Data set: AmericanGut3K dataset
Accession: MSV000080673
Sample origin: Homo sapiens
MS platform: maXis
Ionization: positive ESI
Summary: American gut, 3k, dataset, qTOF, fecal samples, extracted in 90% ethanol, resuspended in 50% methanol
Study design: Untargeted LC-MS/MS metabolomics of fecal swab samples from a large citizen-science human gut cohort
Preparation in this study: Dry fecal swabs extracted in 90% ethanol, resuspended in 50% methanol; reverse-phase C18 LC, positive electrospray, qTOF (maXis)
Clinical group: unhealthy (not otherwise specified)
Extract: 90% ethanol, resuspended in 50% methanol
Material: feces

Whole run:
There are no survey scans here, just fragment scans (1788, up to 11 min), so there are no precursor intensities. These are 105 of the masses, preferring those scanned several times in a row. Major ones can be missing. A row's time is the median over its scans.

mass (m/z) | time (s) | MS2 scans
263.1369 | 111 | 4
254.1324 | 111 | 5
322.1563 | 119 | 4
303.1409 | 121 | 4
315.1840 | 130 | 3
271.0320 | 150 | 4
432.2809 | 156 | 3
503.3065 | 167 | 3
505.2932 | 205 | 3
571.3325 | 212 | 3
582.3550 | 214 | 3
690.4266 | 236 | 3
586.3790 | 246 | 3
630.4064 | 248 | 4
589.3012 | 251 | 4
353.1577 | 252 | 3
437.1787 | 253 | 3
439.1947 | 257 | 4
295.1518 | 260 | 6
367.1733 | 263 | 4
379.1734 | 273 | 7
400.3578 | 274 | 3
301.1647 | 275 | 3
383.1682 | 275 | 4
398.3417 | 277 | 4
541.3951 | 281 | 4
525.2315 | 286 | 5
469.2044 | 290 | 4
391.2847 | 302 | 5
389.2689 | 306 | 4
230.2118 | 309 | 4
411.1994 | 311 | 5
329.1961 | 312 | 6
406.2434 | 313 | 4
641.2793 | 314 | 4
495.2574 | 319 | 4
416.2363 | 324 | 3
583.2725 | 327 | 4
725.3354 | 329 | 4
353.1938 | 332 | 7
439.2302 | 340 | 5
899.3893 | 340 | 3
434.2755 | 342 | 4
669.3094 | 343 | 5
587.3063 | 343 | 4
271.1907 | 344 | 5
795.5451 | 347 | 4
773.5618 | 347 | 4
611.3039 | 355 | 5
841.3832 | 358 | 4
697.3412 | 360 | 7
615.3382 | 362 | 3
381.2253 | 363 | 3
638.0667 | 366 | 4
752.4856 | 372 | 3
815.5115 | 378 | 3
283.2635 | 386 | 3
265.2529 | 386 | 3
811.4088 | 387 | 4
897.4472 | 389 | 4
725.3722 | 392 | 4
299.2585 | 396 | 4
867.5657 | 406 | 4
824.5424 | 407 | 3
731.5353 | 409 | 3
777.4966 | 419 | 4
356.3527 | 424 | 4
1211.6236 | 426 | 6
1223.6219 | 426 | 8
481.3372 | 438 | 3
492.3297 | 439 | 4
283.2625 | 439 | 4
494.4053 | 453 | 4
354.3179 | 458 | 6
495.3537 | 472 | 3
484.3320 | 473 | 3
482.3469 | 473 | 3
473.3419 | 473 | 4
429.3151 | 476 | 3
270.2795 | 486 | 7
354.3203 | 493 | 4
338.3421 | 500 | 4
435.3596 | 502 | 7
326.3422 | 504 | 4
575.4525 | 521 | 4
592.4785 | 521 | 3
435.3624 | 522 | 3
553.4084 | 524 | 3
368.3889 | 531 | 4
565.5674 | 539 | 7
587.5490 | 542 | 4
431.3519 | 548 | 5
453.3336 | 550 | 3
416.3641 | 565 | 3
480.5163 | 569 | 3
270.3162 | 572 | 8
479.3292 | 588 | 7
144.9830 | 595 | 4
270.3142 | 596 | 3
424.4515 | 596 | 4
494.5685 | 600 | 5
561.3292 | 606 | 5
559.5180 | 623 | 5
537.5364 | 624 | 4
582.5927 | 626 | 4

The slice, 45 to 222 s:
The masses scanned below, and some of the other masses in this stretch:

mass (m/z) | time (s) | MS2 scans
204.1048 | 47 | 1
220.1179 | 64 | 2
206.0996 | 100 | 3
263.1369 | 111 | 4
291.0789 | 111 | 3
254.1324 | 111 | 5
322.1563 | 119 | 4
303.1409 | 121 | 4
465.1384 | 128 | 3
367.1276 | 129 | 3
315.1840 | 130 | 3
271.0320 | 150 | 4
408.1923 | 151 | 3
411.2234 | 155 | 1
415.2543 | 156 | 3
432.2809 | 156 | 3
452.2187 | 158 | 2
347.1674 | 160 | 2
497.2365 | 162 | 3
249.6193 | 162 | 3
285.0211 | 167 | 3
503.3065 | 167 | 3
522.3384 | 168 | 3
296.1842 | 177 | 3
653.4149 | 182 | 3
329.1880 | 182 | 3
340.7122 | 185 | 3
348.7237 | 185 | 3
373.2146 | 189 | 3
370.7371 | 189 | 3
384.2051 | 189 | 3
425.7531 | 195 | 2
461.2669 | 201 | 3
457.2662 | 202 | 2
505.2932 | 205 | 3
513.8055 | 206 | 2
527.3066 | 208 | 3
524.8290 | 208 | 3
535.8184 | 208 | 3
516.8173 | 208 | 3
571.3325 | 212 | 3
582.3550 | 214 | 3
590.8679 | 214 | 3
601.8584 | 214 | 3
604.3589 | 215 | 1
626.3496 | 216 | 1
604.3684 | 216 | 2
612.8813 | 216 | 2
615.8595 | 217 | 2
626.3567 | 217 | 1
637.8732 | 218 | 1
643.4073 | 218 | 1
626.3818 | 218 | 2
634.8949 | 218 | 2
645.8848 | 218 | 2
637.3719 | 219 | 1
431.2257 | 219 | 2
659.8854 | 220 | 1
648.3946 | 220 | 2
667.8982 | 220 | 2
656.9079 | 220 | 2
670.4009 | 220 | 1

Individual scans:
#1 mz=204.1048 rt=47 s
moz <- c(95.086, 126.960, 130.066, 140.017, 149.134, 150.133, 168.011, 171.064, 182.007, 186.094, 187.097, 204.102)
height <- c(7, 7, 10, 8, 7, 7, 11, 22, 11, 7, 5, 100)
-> Neutral losses: H2O to 186.094. Fragments with one fitting formula: 130.066 C9H8N+, 95.086 C7H11+. Commonly read as 130.066 (indole methylene), though other structures fit. Formula: undetermined. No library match.

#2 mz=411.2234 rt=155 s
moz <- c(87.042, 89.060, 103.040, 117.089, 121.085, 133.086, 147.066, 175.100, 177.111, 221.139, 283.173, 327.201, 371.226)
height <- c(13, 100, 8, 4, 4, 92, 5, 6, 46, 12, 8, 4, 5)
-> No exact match. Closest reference: Nonaethylene glycol, OCCOCCOCCOCCOCCOCCOCCOCCOCCO ([M+H]+ 415.2538), shifted by -4.0313 (-H4). Ion C18H35O10+, neutral C18H34O10. Likely change: four fewer hydrogens (two more double bonds or rings). The scaffold is a hypothesis.
Peak formulas, by exact mass: m/z 89.060 C4H9O2+; m/z 103.040 C4H7O3+; m/z 221.139 C10H21O5+; m/z 283.173 C12H27O7+; m/z 327.201 C14H31O8+ loss of C4H4O2

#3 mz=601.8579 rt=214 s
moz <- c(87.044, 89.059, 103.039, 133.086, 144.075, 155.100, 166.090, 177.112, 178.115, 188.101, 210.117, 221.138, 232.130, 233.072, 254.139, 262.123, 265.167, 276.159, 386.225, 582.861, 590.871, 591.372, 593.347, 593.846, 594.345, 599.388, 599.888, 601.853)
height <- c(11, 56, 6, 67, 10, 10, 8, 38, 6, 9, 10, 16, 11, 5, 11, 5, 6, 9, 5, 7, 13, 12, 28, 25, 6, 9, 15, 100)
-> Fragments with one fitting formula: 103.039 C4H7O3+, 89.059 C4H9O2+, 87.044 C4H7O2+. Commonly read as 89.059 (polyethylene glycol unit), though other structures fit. Formula: undetermined. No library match.

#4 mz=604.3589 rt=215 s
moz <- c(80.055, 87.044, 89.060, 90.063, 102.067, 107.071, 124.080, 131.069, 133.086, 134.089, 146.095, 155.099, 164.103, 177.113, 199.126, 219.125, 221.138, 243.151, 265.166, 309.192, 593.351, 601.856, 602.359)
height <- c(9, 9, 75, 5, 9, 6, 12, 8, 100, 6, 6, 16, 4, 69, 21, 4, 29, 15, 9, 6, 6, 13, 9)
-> Fragments with one fitting formula: 107.071 C4H11O3+, 89.060 C4H9O2+, 87.044 C4H7O2+. Commonly read as 89.060 (polyethylene glycol unit), though other structures fit. Formula: undetermined. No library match.

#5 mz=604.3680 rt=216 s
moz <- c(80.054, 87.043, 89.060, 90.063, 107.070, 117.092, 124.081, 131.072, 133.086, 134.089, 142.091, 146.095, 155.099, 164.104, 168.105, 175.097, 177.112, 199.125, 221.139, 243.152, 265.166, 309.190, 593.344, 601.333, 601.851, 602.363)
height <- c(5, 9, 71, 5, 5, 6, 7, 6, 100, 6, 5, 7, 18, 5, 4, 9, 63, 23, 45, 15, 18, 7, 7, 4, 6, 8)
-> Best ion formula, uncertain: C30H54NO11+. A better scan would help confirm this.
Peak formulas, by exact mass: m/z 87.043 C4H7O2+; m/z 89.060 C4H9O2+; m/z 107.070 C4H11O3+; m/z 175.097 C8H15O4+; m/z 221.139 C10H21O5+; m/z 265.166 C15H23NO3+•; m/z 309.190 C14H29O7+

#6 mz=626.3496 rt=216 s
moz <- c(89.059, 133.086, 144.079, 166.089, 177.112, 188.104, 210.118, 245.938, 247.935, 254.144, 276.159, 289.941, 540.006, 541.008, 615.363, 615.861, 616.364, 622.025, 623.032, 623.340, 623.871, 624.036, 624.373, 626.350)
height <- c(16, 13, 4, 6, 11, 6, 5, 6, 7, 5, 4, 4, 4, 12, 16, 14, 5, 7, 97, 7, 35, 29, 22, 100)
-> Best ion formula, uncertain: C30H53NNaO11+. Another ion of the same compound would help confirm this. Some main peaks are unassigned, so the spectrum may be mixed.

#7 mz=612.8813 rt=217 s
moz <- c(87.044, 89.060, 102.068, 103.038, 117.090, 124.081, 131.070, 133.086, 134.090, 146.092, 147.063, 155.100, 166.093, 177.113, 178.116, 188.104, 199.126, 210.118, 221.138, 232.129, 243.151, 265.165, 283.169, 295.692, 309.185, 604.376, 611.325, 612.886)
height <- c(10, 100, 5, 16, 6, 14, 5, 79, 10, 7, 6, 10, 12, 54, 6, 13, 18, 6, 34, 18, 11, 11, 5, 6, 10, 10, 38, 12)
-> Fragments with one fitting formula: 89.060 C4H9O2+, 87.044 C4H7O2+. Commonly read as 89.060 (polyethylene glycol unit), though other structures fit. Formula: undetermined. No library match.

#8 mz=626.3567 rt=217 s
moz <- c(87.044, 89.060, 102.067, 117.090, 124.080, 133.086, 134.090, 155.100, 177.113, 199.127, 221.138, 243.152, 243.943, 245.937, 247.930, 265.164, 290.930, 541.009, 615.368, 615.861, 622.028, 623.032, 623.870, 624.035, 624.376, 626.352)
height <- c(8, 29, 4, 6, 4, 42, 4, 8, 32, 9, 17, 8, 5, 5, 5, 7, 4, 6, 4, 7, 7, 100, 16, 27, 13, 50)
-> Best ion formula, uncertain: C29H56NO11S+. The call may need more than this one scan.

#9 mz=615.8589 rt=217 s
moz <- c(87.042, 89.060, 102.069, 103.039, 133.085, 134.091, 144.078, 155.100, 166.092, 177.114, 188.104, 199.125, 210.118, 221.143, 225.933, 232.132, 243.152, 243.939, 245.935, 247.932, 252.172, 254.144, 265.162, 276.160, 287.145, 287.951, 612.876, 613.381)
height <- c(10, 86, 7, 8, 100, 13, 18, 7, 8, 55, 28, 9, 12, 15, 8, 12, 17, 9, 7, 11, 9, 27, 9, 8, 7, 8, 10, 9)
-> Fragments with one fitting formula: 103.039 C4H7O3+, 89.060 C4H9O2+. Commonly read as 89.060 (polyethylene glycol unit), though other structures fit. Formula: undetermined. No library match.

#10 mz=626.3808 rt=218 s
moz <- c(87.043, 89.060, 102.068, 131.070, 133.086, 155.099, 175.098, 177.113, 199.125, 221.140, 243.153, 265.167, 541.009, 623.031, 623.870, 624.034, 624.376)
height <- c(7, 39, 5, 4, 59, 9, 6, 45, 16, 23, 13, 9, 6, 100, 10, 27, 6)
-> Fragments with one fitting formula: 89.060 C4H9O2+, 87.043 C4H7O2+. Commonly read as 89.060 (polyethylene glycol unit), though other structures fit. Formula: undetermined. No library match.

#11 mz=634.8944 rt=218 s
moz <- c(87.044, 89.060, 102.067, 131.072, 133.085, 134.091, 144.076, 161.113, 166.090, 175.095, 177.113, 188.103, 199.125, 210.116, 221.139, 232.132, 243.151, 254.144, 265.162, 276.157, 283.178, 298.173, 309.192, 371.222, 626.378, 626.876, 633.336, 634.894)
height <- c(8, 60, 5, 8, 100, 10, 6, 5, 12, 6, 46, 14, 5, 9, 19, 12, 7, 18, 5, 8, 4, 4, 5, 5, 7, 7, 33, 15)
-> Fragments with one fitting formula: 144.076 C5H10N3O2+, 89.060 C4H9O2+, 87.044 C4H7O2+. Commonly read as 89.060 (polyethylene glycol unit), though other structures fit. Formula: undetermined. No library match.

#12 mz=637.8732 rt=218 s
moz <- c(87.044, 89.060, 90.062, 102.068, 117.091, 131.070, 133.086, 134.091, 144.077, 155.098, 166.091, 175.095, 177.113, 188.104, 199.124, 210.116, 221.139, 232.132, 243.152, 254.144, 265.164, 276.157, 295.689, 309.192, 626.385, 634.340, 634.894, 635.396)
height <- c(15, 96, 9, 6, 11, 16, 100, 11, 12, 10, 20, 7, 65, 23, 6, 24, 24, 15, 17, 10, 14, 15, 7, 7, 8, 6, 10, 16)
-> Fragments with one fitting formula: 89.060 C4H9O2+, 87.044 C4H7O2+. Commonly read as 89.060 (polyethylene glycol unit), though other structures fit. Formula: undetermined. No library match.

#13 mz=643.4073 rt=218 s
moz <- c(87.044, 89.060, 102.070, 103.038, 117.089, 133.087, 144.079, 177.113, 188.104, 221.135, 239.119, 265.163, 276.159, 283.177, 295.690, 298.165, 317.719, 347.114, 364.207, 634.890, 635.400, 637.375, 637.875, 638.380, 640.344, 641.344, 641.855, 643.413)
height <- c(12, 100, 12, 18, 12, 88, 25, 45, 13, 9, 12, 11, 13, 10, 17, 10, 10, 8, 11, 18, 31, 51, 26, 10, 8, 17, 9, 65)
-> Fragments with one fitting formula: 103.038 C4H7O3+, 89.060 C4H9O2+, 87.044 C4H7O2+. Commonly read as 89.060 (polyethylene glycol unit), though other structures fit. Formula: undetermined. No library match.

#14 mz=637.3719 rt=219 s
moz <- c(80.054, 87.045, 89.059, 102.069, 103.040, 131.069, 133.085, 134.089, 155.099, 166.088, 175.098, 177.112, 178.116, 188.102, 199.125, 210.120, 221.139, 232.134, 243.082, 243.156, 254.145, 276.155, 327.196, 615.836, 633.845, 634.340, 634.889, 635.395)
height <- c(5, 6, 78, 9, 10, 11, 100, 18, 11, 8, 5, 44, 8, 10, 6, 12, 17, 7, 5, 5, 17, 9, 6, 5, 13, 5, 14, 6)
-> Fragments with one fitting formula: 103.040 C4H7O3+, 89.059 C4H9O2+, 87.045 C4H7O2+. Commonly read as 89.059 (polyethylene glycol unit), though other structures fit. Formula: undetermined. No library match.

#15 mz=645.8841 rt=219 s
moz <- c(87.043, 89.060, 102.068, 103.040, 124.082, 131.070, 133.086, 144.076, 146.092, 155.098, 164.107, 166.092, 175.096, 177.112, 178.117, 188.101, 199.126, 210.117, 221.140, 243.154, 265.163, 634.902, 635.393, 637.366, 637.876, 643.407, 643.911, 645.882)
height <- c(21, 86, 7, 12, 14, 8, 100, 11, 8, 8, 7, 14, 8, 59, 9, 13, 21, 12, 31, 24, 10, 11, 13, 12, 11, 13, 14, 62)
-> Fragments with one fitting formula: 164.107 C10H14NO+, 146.092 C5H12N3O2+, 103.040 C4H7O3+, 89.060 C4H9O2+, 87.043 C4H7O2+. Commonly read as 89.060 (polyethylene glycol unit), though other structures fit. Formula: undetermined. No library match.

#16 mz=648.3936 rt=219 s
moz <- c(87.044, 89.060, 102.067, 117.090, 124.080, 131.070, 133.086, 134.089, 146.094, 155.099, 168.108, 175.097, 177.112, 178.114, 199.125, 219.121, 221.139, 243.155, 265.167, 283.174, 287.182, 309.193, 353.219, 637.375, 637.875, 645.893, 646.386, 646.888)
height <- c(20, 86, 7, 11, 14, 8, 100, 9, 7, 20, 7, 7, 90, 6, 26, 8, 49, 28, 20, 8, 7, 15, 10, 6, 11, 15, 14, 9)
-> Best ion formula, uncertain: C32H58NO12+. A better scan would help confirm this.
Peak formulas, by exact mass: m/z 87.044 C4H7O2+; m/z 89.060 C4H9O2+; m/z 117.090 C6H13O2+; m/z 131.070 C6H11O3+; m/z 175.097 C8H15O4+; m/z 219.121 C10H19O5+; m/z 221.139 C10H21O5+; m/z 265.167 C15H23NO3+•; m/z 283.174 C12H27O7+; m/z 309.193 C17H27NO4+•

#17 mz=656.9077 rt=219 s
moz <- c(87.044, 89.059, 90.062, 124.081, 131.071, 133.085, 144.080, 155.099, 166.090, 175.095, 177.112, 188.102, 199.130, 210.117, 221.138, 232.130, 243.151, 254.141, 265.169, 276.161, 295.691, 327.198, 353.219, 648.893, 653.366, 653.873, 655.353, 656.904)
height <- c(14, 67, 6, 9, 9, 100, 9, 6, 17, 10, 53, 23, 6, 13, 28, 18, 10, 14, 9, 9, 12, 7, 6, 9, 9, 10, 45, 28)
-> Fragments with one fitting formula: 131.071 C6H11O3+, 89.059 C4H9O2+, 87.044 C4H7O2+. Commonly read as 89.059 (polyethylene glycol unit), though other structures fit. Formula: undetermined. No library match.

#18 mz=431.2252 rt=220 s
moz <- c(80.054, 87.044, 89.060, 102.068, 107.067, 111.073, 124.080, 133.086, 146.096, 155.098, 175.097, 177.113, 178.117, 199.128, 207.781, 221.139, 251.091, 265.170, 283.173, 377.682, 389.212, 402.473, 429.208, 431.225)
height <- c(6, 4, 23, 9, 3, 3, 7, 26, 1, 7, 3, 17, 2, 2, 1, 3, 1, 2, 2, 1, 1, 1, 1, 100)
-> C19H36NaO9+; most likely C19H36O9 as [M+Na]+. No structure assigned. Another ion of the same compound would help confirm this.
Peak formulas, by exact mass: m/z 87.044 C4H7O2+; m/z 89.060 C4H9O2+; m/z 175.097 C8H15O4+; m/z 221.139 C10H21O5+; m/z 389.212 C17H34NaO8+ loss of C2H2O; m/z 431.225 C19H36NaO9+ precursor

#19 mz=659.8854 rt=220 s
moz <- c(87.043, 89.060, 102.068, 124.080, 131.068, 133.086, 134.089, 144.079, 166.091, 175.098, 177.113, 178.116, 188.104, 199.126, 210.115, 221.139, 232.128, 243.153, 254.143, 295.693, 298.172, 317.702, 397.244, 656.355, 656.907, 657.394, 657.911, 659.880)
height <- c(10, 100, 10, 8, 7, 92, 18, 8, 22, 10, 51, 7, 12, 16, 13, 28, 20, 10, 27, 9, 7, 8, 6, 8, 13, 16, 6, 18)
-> Fragments with one fitting formula: 89.060 C4H9O2+, 87.043 C4H7O2+. Commonly read as 89.060 (polyethylene glycol unit), though other structures fit. Formula: undetermined. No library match.

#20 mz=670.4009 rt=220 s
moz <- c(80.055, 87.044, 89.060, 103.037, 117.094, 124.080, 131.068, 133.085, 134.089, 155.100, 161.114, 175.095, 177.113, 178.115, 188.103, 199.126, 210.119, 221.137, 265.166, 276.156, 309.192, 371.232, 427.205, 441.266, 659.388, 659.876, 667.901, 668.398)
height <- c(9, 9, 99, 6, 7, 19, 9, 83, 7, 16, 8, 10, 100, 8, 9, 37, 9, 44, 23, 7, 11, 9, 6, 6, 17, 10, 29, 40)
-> Best ion formula, uncertain: C31H60NO14+. A better scan would help confirm this.
Peak formulas, by exact mass: m/z 87.044 C4H7O2+; m/z 89.060 C4H9O2+; m/z 175.095 C8H15O4+; m/z 221.137 C10H21O5+; m/z 265.166 C12H25O6+; m/z 309.192 C14H29O7+

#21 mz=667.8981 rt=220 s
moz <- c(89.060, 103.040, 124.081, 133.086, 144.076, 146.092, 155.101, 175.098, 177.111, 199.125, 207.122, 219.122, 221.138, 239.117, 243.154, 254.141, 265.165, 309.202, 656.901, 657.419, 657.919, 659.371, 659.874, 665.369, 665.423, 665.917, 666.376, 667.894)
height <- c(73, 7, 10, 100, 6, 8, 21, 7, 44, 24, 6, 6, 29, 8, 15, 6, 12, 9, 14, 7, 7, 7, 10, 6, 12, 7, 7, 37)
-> Fragments with one fitting formula: 144.076 C5H10N3O2+, 89.060 C4H9O2+. Commonly read as 89.060 (polyethylene glycol unit), though other structures fit. Formula: undetermined. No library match.

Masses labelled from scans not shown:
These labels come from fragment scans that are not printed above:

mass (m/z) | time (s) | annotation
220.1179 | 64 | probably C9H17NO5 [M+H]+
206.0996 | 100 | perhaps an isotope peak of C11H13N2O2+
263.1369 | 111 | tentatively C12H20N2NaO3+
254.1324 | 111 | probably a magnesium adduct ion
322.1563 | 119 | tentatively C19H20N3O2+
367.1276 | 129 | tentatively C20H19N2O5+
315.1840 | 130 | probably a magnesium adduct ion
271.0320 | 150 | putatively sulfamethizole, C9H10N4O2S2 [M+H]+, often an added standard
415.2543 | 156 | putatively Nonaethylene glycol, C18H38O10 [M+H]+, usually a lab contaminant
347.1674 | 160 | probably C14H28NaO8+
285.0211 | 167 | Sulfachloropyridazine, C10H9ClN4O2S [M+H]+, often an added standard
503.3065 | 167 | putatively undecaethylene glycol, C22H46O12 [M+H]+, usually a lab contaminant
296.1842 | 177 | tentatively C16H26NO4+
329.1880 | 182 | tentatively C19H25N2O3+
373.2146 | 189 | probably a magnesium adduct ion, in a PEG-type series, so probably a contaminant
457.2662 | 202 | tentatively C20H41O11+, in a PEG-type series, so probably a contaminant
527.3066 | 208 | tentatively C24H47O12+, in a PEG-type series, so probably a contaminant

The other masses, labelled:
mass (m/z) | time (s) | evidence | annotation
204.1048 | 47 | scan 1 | unknown
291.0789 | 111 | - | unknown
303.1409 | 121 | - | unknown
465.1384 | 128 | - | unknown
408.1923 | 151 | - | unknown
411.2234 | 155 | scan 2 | probably C18H34O10 [M+H]+
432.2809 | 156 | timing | probably [M+NH4]+ of the molecule that gives 415.2543 (putatively Nonaethylene glycol), usually a lab contaminant
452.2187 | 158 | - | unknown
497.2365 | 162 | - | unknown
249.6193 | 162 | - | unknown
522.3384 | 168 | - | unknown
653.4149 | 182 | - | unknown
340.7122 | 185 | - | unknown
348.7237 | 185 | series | probably a PEG-type polymer or detergent, one of a series with steps of C2H4O
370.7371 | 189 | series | probably a PEG-type polymer or detergent, one of a series with steps of C2H4O
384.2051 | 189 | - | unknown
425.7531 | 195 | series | probably a PEG-type polymer or detergent, one of a series with steps of C2H4O
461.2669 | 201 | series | probably a PEG-type polymer or detergent, one of a series with steps of C2H4O
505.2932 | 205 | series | probably a PEG-type polymer or detergent, one of a series with steps of C2H4O
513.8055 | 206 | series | probably a PEG-type polymer or detergent, one of a series with steps of C2H4O
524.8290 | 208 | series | probably a PEG-type polymer or detergent, one of a series with steps of C2H4O
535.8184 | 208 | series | probably a PEG-type polymer or detergent, one of a series with steps of C2H4O
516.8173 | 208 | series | probably a PEG-type polymer or detergent, one of a series with steps of C2H4O
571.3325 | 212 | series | probably a PEG-type polymer or detergent, one of a series with steps of C2H4O
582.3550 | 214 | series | probably a PEG-type polymer or detergent, one of a series with steps of C2H4O
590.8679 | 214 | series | probably a PEG-type polymer or detergent, one of a series with steps of C2H4O
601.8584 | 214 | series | probably a PEG-type polymer or detergent, one of a series with steps of C2H4O
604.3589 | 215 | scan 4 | unknown
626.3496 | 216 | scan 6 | tentatively C30H53NNaO11+ (the spectrum may be mixed)
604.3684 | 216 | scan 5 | tentatively C30H54NO11+, in a PEG-type series, so probably a contaminant
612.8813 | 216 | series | probably a PEG-type polymer or detergent, one of a series with steps of C2H4O
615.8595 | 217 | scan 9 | unknown
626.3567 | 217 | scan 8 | tentatively C29H56NO11S+
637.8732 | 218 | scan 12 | unknown
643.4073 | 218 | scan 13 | unknown
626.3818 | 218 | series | probably a PEG-type polymer or detergent, one of a series with steps of C2H4O
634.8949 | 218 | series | probably a PEG-type polymer or detergent, one of a series with steps of C2H4O
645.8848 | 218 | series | probably a PEG-type polymer or detergent, one of a series with steps of C2H4O
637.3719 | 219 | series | probably a PEG-type polymer or detergent, one of a series with steps of C2H4O
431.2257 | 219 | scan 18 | probably C19H36O9 [M+Na]+
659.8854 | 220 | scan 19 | unknown
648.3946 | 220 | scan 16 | tentatively C32H58NO12+, in a PEG-type series, so probably a contaminant
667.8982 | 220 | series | probably a PEG-type polymer or detergent, one of a series with steps of C2H4O
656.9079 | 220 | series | probably a PEG-type polymer or detergent, one of a series with steps of C2H4O
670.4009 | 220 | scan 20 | tentatively C31H60NO14+, in a PEG-type series, so probably a contaminant

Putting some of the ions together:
- At 156 s, 2 masses probably come from one molecule, putatively Nonaethylene glycol (C18H38O10), usually a lab contaminant: 415.2543 [M+H]+ and 432.2809 [M+NH4]+.